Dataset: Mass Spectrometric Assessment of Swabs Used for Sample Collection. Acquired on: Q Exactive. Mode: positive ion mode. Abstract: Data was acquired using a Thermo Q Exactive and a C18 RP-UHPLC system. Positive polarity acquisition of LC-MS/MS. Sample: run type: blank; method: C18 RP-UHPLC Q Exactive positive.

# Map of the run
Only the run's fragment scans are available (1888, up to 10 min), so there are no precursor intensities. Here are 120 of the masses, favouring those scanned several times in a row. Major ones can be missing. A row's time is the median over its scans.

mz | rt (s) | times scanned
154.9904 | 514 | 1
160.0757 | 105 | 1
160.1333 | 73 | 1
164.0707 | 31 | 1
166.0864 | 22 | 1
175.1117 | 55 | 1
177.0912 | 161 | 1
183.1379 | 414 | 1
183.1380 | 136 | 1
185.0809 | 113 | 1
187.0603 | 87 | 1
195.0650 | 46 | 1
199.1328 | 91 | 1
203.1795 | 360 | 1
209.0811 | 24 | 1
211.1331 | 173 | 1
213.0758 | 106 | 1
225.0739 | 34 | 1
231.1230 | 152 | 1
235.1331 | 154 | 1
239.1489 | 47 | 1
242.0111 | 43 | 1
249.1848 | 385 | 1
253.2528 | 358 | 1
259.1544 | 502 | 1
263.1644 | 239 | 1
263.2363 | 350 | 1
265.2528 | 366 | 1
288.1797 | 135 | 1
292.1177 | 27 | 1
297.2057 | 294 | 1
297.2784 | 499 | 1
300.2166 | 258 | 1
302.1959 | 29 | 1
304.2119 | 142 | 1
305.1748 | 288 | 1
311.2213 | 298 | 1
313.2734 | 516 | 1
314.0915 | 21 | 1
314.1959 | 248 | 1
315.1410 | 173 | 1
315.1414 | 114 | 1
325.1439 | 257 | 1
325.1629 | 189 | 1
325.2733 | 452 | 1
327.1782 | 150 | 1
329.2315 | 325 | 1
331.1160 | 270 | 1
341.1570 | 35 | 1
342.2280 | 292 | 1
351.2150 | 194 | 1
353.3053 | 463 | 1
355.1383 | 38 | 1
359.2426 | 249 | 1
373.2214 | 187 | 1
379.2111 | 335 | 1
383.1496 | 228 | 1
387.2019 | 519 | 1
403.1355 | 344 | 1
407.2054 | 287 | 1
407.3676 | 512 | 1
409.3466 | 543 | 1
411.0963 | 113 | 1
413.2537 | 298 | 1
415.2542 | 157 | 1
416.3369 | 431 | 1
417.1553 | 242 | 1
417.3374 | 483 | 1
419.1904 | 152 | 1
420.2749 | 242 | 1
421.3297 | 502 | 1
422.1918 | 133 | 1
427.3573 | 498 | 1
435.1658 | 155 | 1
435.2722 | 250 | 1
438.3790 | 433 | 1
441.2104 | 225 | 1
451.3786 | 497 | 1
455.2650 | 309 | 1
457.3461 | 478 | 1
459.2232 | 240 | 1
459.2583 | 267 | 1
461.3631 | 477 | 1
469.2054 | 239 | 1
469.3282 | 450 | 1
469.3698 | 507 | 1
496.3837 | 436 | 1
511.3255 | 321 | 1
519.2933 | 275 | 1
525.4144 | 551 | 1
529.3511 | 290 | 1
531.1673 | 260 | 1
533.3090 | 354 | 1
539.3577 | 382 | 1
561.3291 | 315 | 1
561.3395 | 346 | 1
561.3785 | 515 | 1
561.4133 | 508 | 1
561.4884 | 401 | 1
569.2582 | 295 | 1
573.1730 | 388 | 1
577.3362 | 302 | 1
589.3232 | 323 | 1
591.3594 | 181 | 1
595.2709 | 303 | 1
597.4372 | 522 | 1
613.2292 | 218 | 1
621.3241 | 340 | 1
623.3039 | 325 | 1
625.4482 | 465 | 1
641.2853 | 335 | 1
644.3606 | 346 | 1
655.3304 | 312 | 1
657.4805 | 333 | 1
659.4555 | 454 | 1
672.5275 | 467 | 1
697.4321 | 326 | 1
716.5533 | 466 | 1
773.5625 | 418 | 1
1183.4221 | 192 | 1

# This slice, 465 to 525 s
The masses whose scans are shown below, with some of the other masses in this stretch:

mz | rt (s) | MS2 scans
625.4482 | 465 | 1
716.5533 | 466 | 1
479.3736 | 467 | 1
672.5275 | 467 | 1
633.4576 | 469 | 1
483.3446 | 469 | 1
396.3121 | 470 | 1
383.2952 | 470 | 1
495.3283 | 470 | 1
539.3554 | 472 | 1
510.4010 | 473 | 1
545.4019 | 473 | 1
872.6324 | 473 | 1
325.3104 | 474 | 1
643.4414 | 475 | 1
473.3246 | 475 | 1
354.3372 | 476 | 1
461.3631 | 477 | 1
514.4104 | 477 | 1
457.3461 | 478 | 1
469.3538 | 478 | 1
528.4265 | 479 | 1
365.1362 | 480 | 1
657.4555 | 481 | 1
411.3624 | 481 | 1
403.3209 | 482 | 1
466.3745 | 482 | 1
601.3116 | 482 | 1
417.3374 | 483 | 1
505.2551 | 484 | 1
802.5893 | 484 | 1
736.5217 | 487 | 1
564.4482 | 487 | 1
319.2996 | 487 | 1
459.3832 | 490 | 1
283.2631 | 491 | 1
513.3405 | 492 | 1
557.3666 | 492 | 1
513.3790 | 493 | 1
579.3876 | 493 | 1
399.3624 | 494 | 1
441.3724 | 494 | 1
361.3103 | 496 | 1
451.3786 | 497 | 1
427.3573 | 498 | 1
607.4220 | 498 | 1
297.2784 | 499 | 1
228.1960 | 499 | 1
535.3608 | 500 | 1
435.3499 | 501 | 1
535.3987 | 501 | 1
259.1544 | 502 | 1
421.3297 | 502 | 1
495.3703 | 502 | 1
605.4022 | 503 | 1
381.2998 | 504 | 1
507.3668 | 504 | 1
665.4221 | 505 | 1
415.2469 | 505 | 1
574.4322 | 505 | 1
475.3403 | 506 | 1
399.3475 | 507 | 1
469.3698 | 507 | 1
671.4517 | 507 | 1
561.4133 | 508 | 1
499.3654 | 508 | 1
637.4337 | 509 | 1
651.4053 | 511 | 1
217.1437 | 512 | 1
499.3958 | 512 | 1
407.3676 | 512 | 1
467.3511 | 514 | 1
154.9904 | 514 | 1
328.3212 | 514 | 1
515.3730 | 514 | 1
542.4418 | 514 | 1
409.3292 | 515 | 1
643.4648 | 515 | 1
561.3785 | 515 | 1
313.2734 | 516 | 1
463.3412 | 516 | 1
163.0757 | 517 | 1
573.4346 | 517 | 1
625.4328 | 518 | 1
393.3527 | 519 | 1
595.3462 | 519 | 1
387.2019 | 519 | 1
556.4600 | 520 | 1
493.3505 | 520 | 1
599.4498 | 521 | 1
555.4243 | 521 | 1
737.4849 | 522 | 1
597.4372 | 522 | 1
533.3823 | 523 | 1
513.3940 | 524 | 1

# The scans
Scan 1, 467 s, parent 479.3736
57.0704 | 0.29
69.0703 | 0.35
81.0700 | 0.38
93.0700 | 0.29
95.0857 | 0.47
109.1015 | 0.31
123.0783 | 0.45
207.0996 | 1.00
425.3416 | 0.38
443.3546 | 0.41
C29H51O5+; most likely C29H50O5 as [M+H]+. No structure assigned.
Annotated peaks: 443.3546 C29H47O3+ loss of 2 H2O; 425.3416 C29H45O2+ loss of 3 H2O; 109.1015 C8H13+; 95.0857 C7H11+; 93.0700 C7H9+; 81.0700 C6H9+; 69.0703 C5H9+; 57.0704 C4H9+

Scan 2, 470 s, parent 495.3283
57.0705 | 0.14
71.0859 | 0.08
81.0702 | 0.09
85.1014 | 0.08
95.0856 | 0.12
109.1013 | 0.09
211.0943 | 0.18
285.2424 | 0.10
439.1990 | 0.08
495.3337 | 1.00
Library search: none. No formula scored well. Fragments with one fitting formula: 109.1013 C8H13+, 95.0856 C7H11+, 85.1014 C6H13+, 81.0702 C6H9+, 71.0859 C5H11+, 57.0705 C4H9+.

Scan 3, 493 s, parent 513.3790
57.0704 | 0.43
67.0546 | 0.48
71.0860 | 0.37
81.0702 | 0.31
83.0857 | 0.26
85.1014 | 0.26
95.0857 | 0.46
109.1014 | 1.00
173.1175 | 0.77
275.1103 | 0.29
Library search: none. Candidate ion formulas, none certain: C29H53O7+ 0.82. The first would be C29H52O7 as [M+H]+. If C29H53O7+: assigned ions: 173.1175 C9H17O3+, 109.1014 C8H13+, 95.0857 C7H11+, 85.1014 C6H13+, 83.0857 C6H11+, 81.0702 C6H9+, 71.0860 C5H11+, 67.0546 C5H7+, 57.0704 C4H9+.

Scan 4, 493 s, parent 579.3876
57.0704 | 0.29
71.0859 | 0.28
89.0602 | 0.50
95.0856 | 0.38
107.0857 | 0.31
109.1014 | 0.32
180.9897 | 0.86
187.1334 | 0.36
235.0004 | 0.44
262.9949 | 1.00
Ion formula probably C31H56NaO8+. This scan alone may not settle the call.
Annotated peaks: 187.1334 C10H19O3+; 109.1014 C8H13+; 107.0857 C8H11+; 95.0856 C7H11+; 71.0859 C5H11+; 57.0704 C4H9+

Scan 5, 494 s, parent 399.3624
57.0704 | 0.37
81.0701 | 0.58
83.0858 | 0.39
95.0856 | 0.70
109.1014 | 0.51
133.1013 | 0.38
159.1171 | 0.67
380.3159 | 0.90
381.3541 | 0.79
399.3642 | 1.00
Composition C28H47O+; not identified further. Likely class: Steroids and steroid derivatives.
Annotated peaks: 399.3642 C28H47O+ (precursor); 381.3541 C28H45+ loss of H2O; 159.1171 C12H15+; 109.1014 C8H13+; 95.0856 C7H11+; 83.0858 C6H11+; 81.0701 C6H9+; 57.0704 C4H9+

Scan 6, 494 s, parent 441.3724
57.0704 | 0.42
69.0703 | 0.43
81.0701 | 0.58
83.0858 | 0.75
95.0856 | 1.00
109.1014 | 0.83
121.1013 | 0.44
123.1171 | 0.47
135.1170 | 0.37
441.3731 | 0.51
Composition C30H49O2+; not identified further. This scan alone may not settle the call.
Annotated peaks: 441.3731 C30H49O2+ (precursor); 135.1170 C10H15+; 123.1171 C9H15+; 109.1014 C8H13+; 95.0856 C7H11+; 83.0858 C6H11+; 81.0701 C6H9+; 69.0703 C5H9+; 57.0704 C4H9+

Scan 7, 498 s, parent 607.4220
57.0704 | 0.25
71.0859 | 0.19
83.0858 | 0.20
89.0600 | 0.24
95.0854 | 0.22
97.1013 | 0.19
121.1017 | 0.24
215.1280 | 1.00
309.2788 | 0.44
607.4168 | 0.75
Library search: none. Candidate ion formulas, none certain: C35H59O8+ 0.53. The first would be C35H58O8 as [M+H]+. If C35H59O8+: assigned ions: 309.2788 C20H37O2+, 215.1280 C11H19O4+, 97.1013 C7H13+, 95.0854 C7H11+, 83.0858 C6H11+, 71.0859 C5H11+, 57.0704 C4H9+.

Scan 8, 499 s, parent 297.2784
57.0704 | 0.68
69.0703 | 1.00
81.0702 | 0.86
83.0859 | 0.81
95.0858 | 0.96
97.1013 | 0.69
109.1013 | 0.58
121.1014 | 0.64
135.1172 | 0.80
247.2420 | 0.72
Tentatively the lipid FA 18:1 methyl ester (C19H36O2, [M+H]+).
Annotated peaks: 247.2420 C18H31+; 135.1172 C10H15+; 109.1013 C8H13+; 97.1013 C7H13+; 95.0858 C7H11+; 83.0859 C6H11+; 81.0702 C6H9+; 69.0703 C5H9+; 57.0704 C4H9+

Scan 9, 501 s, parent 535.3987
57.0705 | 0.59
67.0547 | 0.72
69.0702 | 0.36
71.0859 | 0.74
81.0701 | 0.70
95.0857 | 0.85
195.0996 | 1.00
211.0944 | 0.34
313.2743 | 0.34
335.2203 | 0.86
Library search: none. No formula scored well. Fragments with one fitting formula: 95.0857 C7H11+, 81.0701 C6H9+, 71.0859 C5H11+, 69.0702 C5H9+, 67.0547 C5H7+, 57.0705 C4H9+.

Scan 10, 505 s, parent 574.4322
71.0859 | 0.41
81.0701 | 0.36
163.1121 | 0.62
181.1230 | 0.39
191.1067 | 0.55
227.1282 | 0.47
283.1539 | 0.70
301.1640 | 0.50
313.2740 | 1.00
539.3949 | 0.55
Ion formula probably C31H60NO8+.
Annotated peaks: 539.3949 C31H55O7+ loss of H2O + NH3; 313.2740 C19H37O3+; 301.1640 C15H25O6+; 283.1539 C15H23O5+; 227.1282 C12H19O4+; 191.1067 C12H15O2+; 181.1230 C11H17O2+; 163.1121 C11H15O+; 81.0701 C6H9+; 71.0859 C5H11+

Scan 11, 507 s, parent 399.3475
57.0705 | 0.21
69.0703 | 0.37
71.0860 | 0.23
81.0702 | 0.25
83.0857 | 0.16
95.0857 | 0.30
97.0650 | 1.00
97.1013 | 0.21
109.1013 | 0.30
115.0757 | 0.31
C24H47O4+; most likely C24H46O4 as [M+H]+. No structure assigned.
Annotated peaks: 115.0757 C6H11O2+; 109.1013 C8H13+; 97.1013 C7H13+; 97.0650 C6H9O+; 95.0857 C7H11+; 83.0857 C6H11+; 81.0702 C6H9+; 71.0860 C5H11+; 69.0703 C5H9+; 57.0705 C4H9+

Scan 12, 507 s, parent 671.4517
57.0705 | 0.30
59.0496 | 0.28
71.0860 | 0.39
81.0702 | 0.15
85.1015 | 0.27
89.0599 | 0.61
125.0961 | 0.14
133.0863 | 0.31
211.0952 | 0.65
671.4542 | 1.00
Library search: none. No formula scored well. Fragments with one fitting formula: 89.0599 C4H9O2+, 85.1015 C6H13+, 81.0702 C6H9+, 71.0860 C5H11+, 59.0496 C3H7O+, 57.0705 C4H9+.

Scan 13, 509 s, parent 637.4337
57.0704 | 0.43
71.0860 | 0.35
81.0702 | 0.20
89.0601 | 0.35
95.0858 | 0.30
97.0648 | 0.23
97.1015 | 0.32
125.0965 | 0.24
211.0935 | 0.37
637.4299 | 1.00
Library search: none. No formula scored well. Fragments with one fitting formula: 97.1015 C7H13+, 95.0858 C7H11+, 89.0601 C4H9O2+, 81.0702 C6H9+, 71.0860 C5H11+, 57.0704 C4H9+.

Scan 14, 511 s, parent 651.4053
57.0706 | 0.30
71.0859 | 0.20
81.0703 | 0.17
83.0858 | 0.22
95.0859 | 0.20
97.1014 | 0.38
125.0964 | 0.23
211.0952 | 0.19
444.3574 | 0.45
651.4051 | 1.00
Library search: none. Candidate ion formulas, none certain: C34H60NaO10+ 0.11. Fragments with one fitting formula: 97.1014 C7H13+, 95.0859 C7H11+, 83.0858 C6H11+, 81.0703 C6H9+, 71.0859 C5H11+, 57.0706 C4H9+.

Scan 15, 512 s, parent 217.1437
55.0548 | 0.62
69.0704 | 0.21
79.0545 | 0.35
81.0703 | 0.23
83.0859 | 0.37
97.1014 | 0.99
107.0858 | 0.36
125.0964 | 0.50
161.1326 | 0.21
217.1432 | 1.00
Tentatively the lipid MG 8:0;O (C11H22O5, [M+H-H2O]+).
Annotated peaks: 217.1432 C11H21O4+ (precursor); 107.0858 C8H11+; 97.1014 C7H13+; 83.0859 C6H11+; 81.0703 C6H9+; 79.0545 C6H7+; 69.0704 C5H9+; 55.0548 C4H7+

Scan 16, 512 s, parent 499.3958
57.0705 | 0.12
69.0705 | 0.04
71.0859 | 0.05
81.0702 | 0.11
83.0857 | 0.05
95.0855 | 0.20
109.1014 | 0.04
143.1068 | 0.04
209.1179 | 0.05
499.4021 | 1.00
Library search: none. No formula scored well. Fragments with one fitting formula: 109.1014 C8H13+, 95.0855 C7H11+, 83.0857 C6H11+, 81.0702 C6H9+, 71.0859 C5H11+, 69.0705 C5H9+, 57.0705 C4H9+.

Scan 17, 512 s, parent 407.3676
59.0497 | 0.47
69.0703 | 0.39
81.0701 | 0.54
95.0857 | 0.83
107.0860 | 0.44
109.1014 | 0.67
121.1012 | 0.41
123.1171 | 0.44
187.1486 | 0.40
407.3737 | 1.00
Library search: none. Candidate ion formulas, none certain: C30H47+ 0.86. If C30H47+: fragment formulas: 187.1486 C14H19+, 123.1171 C9H15+, 109.1014 C8H13+, 107.0860 C8H11+, 95.0857 C7H11+, 81.0701 C6H9+, 69.0703 C5H9+.

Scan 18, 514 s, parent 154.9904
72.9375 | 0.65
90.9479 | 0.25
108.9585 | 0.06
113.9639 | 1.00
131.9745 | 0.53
Likely inorganic or metal-containing ion.

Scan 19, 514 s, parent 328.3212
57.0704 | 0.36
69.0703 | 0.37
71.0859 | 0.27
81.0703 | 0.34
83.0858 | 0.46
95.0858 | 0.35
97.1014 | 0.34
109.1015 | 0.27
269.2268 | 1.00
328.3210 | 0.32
Composition C20H42NO2+; not identified further.
Annotated peaks: 328.3210 C20H42NO2+ (precursor); 109.1015 C8H13+; 97.1014 C7H13+; 95.0858 C7H11+; 83.0858 C6H11+; 81.0703 C6H9+; 71.0859 C5H11+; 69.0703 C5H9+; 57.0704 C4H9+

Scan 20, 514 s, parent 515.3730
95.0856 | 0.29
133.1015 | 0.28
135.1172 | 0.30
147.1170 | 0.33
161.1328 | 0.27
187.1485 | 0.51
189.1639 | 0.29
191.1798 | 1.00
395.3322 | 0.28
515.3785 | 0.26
C32H51O5+; most likely C32H50O5 as [M+H]+. No structure assigned.
Annotated peaks: 515.3785 C32H51O5+ (precursor); 395.3322 C28H43O+; 191.1798 C14H23+; 189.1639 C14H21+; 187.1485 C14H19+; 161.1328 C12H17+; 147.1170 C11H15+; 135.1172 C10H15+; 95.0856 C7H11+
Candidates for C32H50O5 [M+H]+, with the chance of each: COC(=O)C12CCC(C(C)=O)C1C1CCC3C4(C)CCC(OC(C)=O)C(C)(C)C4CCC3(C)C1(C)CC2: 13%; none of these: 87%

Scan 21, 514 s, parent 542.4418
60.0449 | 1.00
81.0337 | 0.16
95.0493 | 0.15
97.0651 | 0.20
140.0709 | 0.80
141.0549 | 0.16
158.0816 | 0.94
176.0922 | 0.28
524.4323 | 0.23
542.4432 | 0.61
Ion formula probably C31H60NO6+. This scan alone may not settle the call.
Annotated peaks: 542.4432 C31H60NO6+ (precursor); 524.4323 C31H58NO5+ loss of H2O; 176.0922 C7H14NO4+; 158.0816 C7H12NO3+; 141.0549 C7H9O3+; 140.0709 C7H10NO2+; 97.0651 C6H9O+; 95.0493 C6H7O+; 81.0337 C5H5O+; 60.0449 C2H6NO+

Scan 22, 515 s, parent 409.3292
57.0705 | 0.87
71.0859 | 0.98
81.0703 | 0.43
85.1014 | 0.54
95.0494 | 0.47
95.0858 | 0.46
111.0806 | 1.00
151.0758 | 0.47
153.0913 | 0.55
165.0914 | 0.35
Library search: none. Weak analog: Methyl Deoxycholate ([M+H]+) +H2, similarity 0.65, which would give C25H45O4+. Candidate ion formulas, none certain: C25H45O4+ 0.52. If C25H45O4+: fragments: 165.0914 C10H13O2+, 153.0913 C9H13O2+, 151.0758 C9H11O2+, 111.0806 C7H11O+, 95.0858 C7H11+, 95.0494 C6H7O+, 85.1014 C6H13+, 81.0703 C6H9+, 71.0859 C5H11+, 57.0705 C4H9+.

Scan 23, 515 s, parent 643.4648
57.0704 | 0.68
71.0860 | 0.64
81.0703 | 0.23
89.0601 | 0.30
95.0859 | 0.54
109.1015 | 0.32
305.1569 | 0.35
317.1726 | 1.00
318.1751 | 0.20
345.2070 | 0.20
Ion formula probably C32H67O12+. This scan alone may not settle the call.
Annotated peaks: 345.2070 C21H29O4+; 109.1015 C8H13+; 95.0859 C7H11+; 89.0601 C4H9O2+; 81.0703 C6H9+; 71.0860 C5H11+; 57.0704 C4H9+
Candidates for C32H66O12 [M+H]+, with the chance of each: CCCCCCCCCCOCCOCCOCCOCCOCCOCCOCCOCCOCCOCCOCCO: 26%; none of these: 74%

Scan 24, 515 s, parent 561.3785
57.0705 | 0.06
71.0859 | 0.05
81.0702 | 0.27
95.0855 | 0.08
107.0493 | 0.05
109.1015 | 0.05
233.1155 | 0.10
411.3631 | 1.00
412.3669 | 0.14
Ion formula probably C33H53O7+.
Annotated peaks: 411.3631 C29H47O+; 109.1015 C8H13+; 107.0493 C7H7O+; 95.0855 C7H11+; 81.0702 C6H9+; 71.0859 C5H11+; 57.0705 C4H9+
Candidates for C33H52O7 [M+H]+, with the chance of each: CCC(CCC(C)C1CCC2C3C(=O)C=C4CC(OC(=O)C(O)C(O)C(=O)O)CCC4(C)C3CCC12C)C(C)C (in silico): 13%; none of these: 87%

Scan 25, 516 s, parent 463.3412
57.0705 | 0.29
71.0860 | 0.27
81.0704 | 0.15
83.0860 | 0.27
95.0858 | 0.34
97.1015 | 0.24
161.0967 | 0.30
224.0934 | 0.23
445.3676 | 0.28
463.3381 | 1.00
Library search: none. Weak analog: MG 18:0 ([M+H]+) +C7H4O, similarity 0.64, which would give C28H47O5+. Candidate ion formulas, none certain: C28H47O5+ 0.69. If C28H47O5+: fragments: 161.0967 C11H13O+, 97.1015 C7H13+, 95.0858 C7H11+, 83.0860 C6H11+, 81.0704 C6H9+, 71.0860 C5H11+, 57.0705 C4H9+.

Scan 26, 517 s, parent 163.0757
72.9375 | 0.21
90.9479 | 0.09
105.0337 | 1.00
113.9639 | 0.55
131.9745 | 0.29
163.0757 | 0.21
Composition C10H11O2+; not identified further.

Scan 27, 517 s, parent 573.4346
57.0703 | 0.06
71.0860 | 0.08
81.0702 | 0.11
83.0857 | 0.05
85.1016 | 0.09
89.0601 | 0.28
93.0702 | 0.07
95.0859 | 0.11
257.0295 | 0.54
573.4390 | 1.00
Ion formula probably C32H61O8+.
Annotated peaks: 573.4390 C32H61O8+ (precursor); 95.0859 C7H11+; 93.0702 C7H9+; 85.1016 C6H13+; 83.0857 C6H11+; 81.0702 C6H9+; 71.0860 C5H11+; 57.0703 C4H9+

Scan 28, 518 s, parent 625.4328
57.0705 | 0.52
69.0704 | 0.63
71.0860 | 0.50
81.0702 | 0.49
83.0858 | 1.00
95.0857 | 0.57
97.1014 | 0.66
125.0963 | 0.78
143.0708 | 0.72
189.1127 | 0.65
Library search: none. Candidate ion formulas, none certain: C35H61O9+ 0.47. Fragments with one fitting formula: 143.0708 C7H11O3+, 97.1014 C7H13+, 95.0857 C7H11+, 83.0858 C6H11+, 81.0702 C6H9+, 71.0860 C5H11+, 69.0704 C5H9+, 57.0705 C4H9+.

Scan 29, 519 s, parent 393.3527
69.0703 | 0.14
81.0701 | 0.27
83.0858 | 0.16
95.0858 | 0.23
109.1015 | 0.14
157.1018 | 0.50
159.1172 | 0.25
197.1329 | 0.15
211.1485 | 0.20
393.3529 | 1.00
C29H45+; most likely C29H48O2 as [M+H-2H2O]+. No structure assigned. This scan alone may not settle the call.
Annotated peaks: 393.3529 C29H45+ (precursor); 211.1485 C16H19+; 197.1329 C15H17+; 159.1172 C12H15+; 157.1018 C12H13+; 109.1015 C8H13+; 95.0858 C7H11+; 83.0858 C6H11+; 81.0701 C6H9+; 69.0703 C5H9+

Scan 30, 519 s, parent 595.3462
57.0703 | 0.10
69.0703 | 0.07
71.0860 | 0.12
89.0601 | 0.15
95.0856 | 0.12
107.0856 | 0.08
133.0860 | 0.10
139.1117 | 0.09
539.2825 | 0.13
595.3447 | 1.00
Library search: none. Candidate ion formulas, none certain: C30H52NaO10+ 0.09. Neutral losses: C4H8 to 539.2825. Fragments with one fitting formula: 107.0856 C8H11+, 95.0856 C7H11+, 89.0601 C4H9O2+, 71.0860 C5H11+, 69.0703 C5H9+, 57.0703 C4H9+.

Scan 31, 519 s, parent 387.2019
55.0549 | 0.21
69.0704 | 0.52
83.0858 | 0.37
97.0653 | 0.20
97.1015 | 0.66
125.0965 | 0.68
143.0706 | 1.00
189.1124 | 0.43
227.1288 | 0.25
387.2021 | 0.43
C19H31O8+; most likely C19H30O8 as [M+H]+. No structure assigned.
Annotated peaks: 387.2021 C19H31O8+ (precursor); 227.1288 C12H19O4+; 189.1124 C9H17O4+; 143.0706 C7H11O3+; 97.1015 C7H13+; 97.0653 C6H9O+; 83.0858 C6H11+; 69.0704 C5H9+; 55.0549 C4H7+

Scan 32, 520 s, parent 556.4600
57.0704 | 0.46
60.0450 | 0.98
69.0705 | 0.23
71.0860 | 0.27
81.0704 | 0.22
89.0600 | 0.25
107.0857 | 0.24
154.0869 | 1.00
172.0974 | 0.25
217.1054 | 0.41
Ion formula probably C32H62NO6+. This scan alone may not settle the call.
Annotated peaks: 172.0974 C8H14NO3+; 154.0869 C8H12NO2+; 107.0857 C8H11+; 81.0704 C6H9+; 71.0860 C5H11+; 69.0705 C5H9+; 60.0450 C2H6NO+; 57.0704 C4H9+

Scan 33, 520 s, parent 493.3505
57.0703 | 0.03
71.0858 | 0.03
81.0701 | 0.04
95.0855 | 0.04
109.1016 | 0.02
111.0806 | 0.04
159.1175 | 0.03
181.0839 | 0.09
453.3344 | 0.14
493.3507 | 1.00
C27H50NaO6+; most likely C27H50O6 as [M+Na]+. No structure assigned.
Annotated peaks: 493.3507 C27H50NaO6+ (precursor); 181.0839 C8H14NaO3+; 159.1175 C12H15+; 111.0806 C7H11O+; 109.1016 C8H13+; 95.0855 C7H11+; 81.0701 C6H9+; 71.0858 C5H11+; 57.0703 C4H9+

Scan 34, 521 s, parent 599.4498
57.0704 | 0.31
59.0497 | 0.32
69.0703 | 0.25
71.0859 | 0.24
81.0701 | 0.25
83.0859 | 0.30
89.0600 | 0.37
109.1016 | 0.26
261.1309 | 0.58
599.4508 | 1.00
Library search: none. Candidate ion formulas, none certain: C32H64NaO8+ 0.21. Fragments with one fitting formula: 109.1016 C8H13+, 89.0600 C4H9O2+, 83.0859 C6H11+, 81.0701 C6H9+, 71.0859 C5H11+, 69.0703 C5H9+, 59.0497 C3H7O+, 57.0704 C4H9+.

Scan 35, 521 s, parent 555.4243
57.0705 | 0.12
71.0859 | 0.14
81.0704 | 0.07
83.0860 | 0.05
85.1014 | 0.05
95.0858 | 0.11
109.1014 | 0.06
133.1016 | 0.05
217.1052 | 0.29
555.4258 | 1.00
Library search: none. No formula scored well. Fragments with one fitting formula: 109.1014 C8H13+, 95.0858 C7H11+, 85.1014 C6H13+, 83.0860 C6H11+, 81.0704 C6H9+, 71.0859 C5H11+, 57.0705 C4H9+.

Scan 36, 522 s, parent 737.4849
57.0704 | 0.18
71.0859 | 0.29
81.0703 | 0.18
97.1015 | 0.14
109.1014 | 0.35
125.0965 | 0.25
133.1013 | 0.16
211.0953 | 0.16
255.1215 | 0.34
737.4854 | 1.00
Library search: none. No formula scored well. Fragments with one fitting formula: 109.1014 C8H13+, 97.1015 C7H13+, 81.0703 C6H9+, 71.0859 C5H11+, 57.0704 C4H9+.

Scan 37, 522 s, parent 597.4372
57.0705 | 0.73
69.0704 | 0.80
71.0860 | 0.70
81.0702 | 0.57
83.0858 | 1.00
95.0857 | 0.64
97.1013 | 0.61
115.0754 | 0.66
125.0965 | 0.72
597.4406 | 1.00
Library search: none. Candidate ion formulas, none certain: C34H61O8+ 0.79. The first would be C34H60O8 as [M+H]+. If C34H61O8+: assigned ions: 115.0754 C6H11O2+, 97.1013 C7H13+, 95.0857 C7H11+, 83.0858 C6H11+, 81.0702 C6H9+, 71.0860 C5H11+, 69.0704 C5H9+, 57.0705 C4H9+.

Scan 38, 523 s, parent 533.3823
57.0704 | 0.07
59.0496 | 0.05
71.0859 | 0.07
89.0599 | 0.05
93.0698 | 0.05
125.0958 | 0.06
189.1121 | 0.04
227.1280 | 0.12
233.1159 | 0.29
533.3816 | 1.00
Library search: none. No formula scored well. Fragments with one fitting formula: 93.0698 C7H9+, 89.0599 C4H9O2+, 71.0859 C5H11+, 59.0496 C3H7O+, 57.0704 C4H9+.

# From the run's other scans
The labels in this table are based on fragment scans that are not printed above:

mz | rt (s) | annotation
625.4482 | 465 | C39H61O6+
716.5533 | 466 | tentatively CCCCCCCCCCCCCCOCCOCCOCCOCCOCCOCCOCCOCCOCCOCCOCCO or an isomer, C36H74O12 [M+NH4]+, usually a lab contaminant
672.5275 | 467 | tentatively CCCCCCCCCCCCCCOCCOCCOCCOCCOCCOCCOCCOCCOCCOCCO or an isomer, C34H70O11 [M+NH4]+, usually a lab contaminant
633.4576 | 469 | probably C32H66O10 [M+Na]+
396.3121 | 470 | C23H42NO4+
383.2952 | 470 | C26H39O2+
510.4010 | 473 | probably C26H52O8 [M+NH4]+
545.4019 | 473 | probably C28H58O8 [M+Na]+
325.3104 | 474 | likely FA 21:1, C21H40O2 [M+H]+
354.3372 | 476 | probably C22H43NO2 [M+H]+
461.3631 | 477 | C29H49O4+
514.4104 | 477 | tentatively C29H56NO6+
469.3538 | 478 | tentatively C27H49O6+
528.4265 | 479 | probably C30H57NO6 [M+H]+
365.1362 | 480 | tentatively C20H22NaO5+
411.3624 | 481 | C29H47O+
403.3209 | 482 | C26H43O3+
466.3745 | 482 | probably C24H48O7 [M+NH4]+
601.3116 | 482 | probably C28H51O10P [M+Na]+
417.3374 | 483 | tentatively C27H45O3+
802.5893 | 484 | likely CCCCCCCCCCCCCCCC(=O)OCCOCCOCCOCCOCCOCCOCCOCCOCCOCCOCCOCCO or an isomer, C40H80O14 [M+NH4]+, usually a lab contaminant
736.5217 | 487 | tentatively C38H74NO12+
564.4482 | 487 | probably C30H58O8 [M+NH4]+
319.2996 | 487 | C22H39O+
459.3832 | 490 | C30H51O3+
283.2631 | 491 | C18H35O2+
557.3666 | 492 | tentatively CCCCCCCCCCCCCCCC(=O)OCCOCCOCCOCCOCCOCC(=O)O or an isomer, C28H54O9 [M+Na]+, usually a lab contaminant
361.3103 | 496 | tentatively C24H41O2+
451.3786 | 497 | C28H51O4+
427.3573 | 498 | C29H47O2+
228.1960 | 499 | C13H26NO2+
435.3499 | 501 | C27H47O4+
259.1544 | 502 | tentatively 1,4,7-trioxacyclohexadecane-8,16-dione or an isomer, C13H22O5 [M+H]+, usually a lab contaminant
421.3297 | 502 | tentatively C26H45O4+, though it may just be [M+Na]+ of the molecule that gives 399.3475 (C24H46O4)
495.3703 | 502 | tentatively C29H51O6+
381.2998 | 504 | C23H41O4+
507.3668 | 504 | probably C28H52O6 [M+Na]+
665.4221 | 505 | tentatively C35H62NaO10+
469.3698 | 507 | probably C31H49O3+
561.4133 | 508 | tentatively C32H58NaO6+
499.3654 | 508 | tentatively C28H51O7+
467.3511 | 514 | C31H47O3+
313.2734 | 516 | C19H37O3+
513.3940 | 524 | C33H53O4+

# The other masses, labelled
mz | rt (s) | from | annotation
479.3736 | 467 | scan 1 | probably C29H50O5 [M+H]+
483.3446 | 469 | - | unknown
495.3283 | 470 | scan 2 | unknown
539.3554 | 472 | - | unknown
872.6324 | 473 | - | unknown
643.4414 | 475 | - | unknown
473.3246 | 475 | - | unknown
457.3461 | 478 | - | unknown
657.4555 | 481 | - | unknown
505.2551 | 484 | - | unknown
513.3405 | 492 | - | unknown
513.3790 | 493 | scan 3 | unknown
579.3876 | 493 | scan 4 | tentatively C31H56NaO8+
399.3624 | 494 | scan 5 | C28H47O+
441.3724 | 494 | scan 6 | probably C30H49O2+
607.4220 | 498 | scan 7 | unknown
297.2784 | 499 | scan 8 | tentatively FA 18:1 methyl ester, C19H36O2 [M+H]+
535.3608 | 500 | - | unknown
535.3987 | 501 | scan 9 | unknown
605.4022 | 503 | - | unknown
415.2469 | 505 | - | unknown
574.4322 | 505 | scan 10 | tentatively C31H60NO8+
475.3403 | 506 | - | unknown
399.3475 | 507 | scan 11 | probably C24H46O4 [M+H]+
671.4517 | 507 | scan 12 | unknown
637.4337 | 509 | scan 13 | unknown
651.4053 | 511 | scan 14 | unknown
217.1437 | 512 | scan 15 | tentatively MG 8:0;O, C11H22O5 [M+H-H2O]+
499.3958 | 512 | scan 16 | unknown
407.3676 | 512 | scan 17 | unknown
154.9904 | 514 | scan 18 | probably an inorganic or metal-containing ion
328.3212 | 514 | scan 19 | C20H42NO2+
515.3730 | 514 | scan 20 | probably C32H50O5 [M+H]+
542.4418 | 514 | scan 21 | tentatively C31H60NO6+
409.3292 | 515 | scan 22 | unknown
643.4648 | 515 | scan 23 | tentatively C32H67O12+
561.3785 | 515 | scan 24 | tentatively C33H53O7+
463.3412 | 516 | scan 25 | unknown
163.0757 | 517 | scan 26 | probably C10H11O2+
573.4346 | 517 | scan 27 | tentatively C32H61O8+
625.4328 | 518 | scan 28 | unknown
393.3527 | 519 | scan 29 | probably C29H48O2 [M+H-2H2O]+
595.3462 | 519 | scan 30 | unknown
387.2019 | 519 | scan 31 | probably C19H30O8 [M+H]+
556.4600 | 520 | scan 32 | tentatively C32H62NO6+
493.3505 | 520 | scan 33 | probably C27H50O6 [M+Na]+
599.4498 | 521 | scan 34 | unknown
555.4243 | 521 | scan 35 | unknown
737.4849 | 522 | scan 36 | unknown
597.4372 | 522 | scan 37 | unknown
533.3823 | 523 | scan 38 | unknown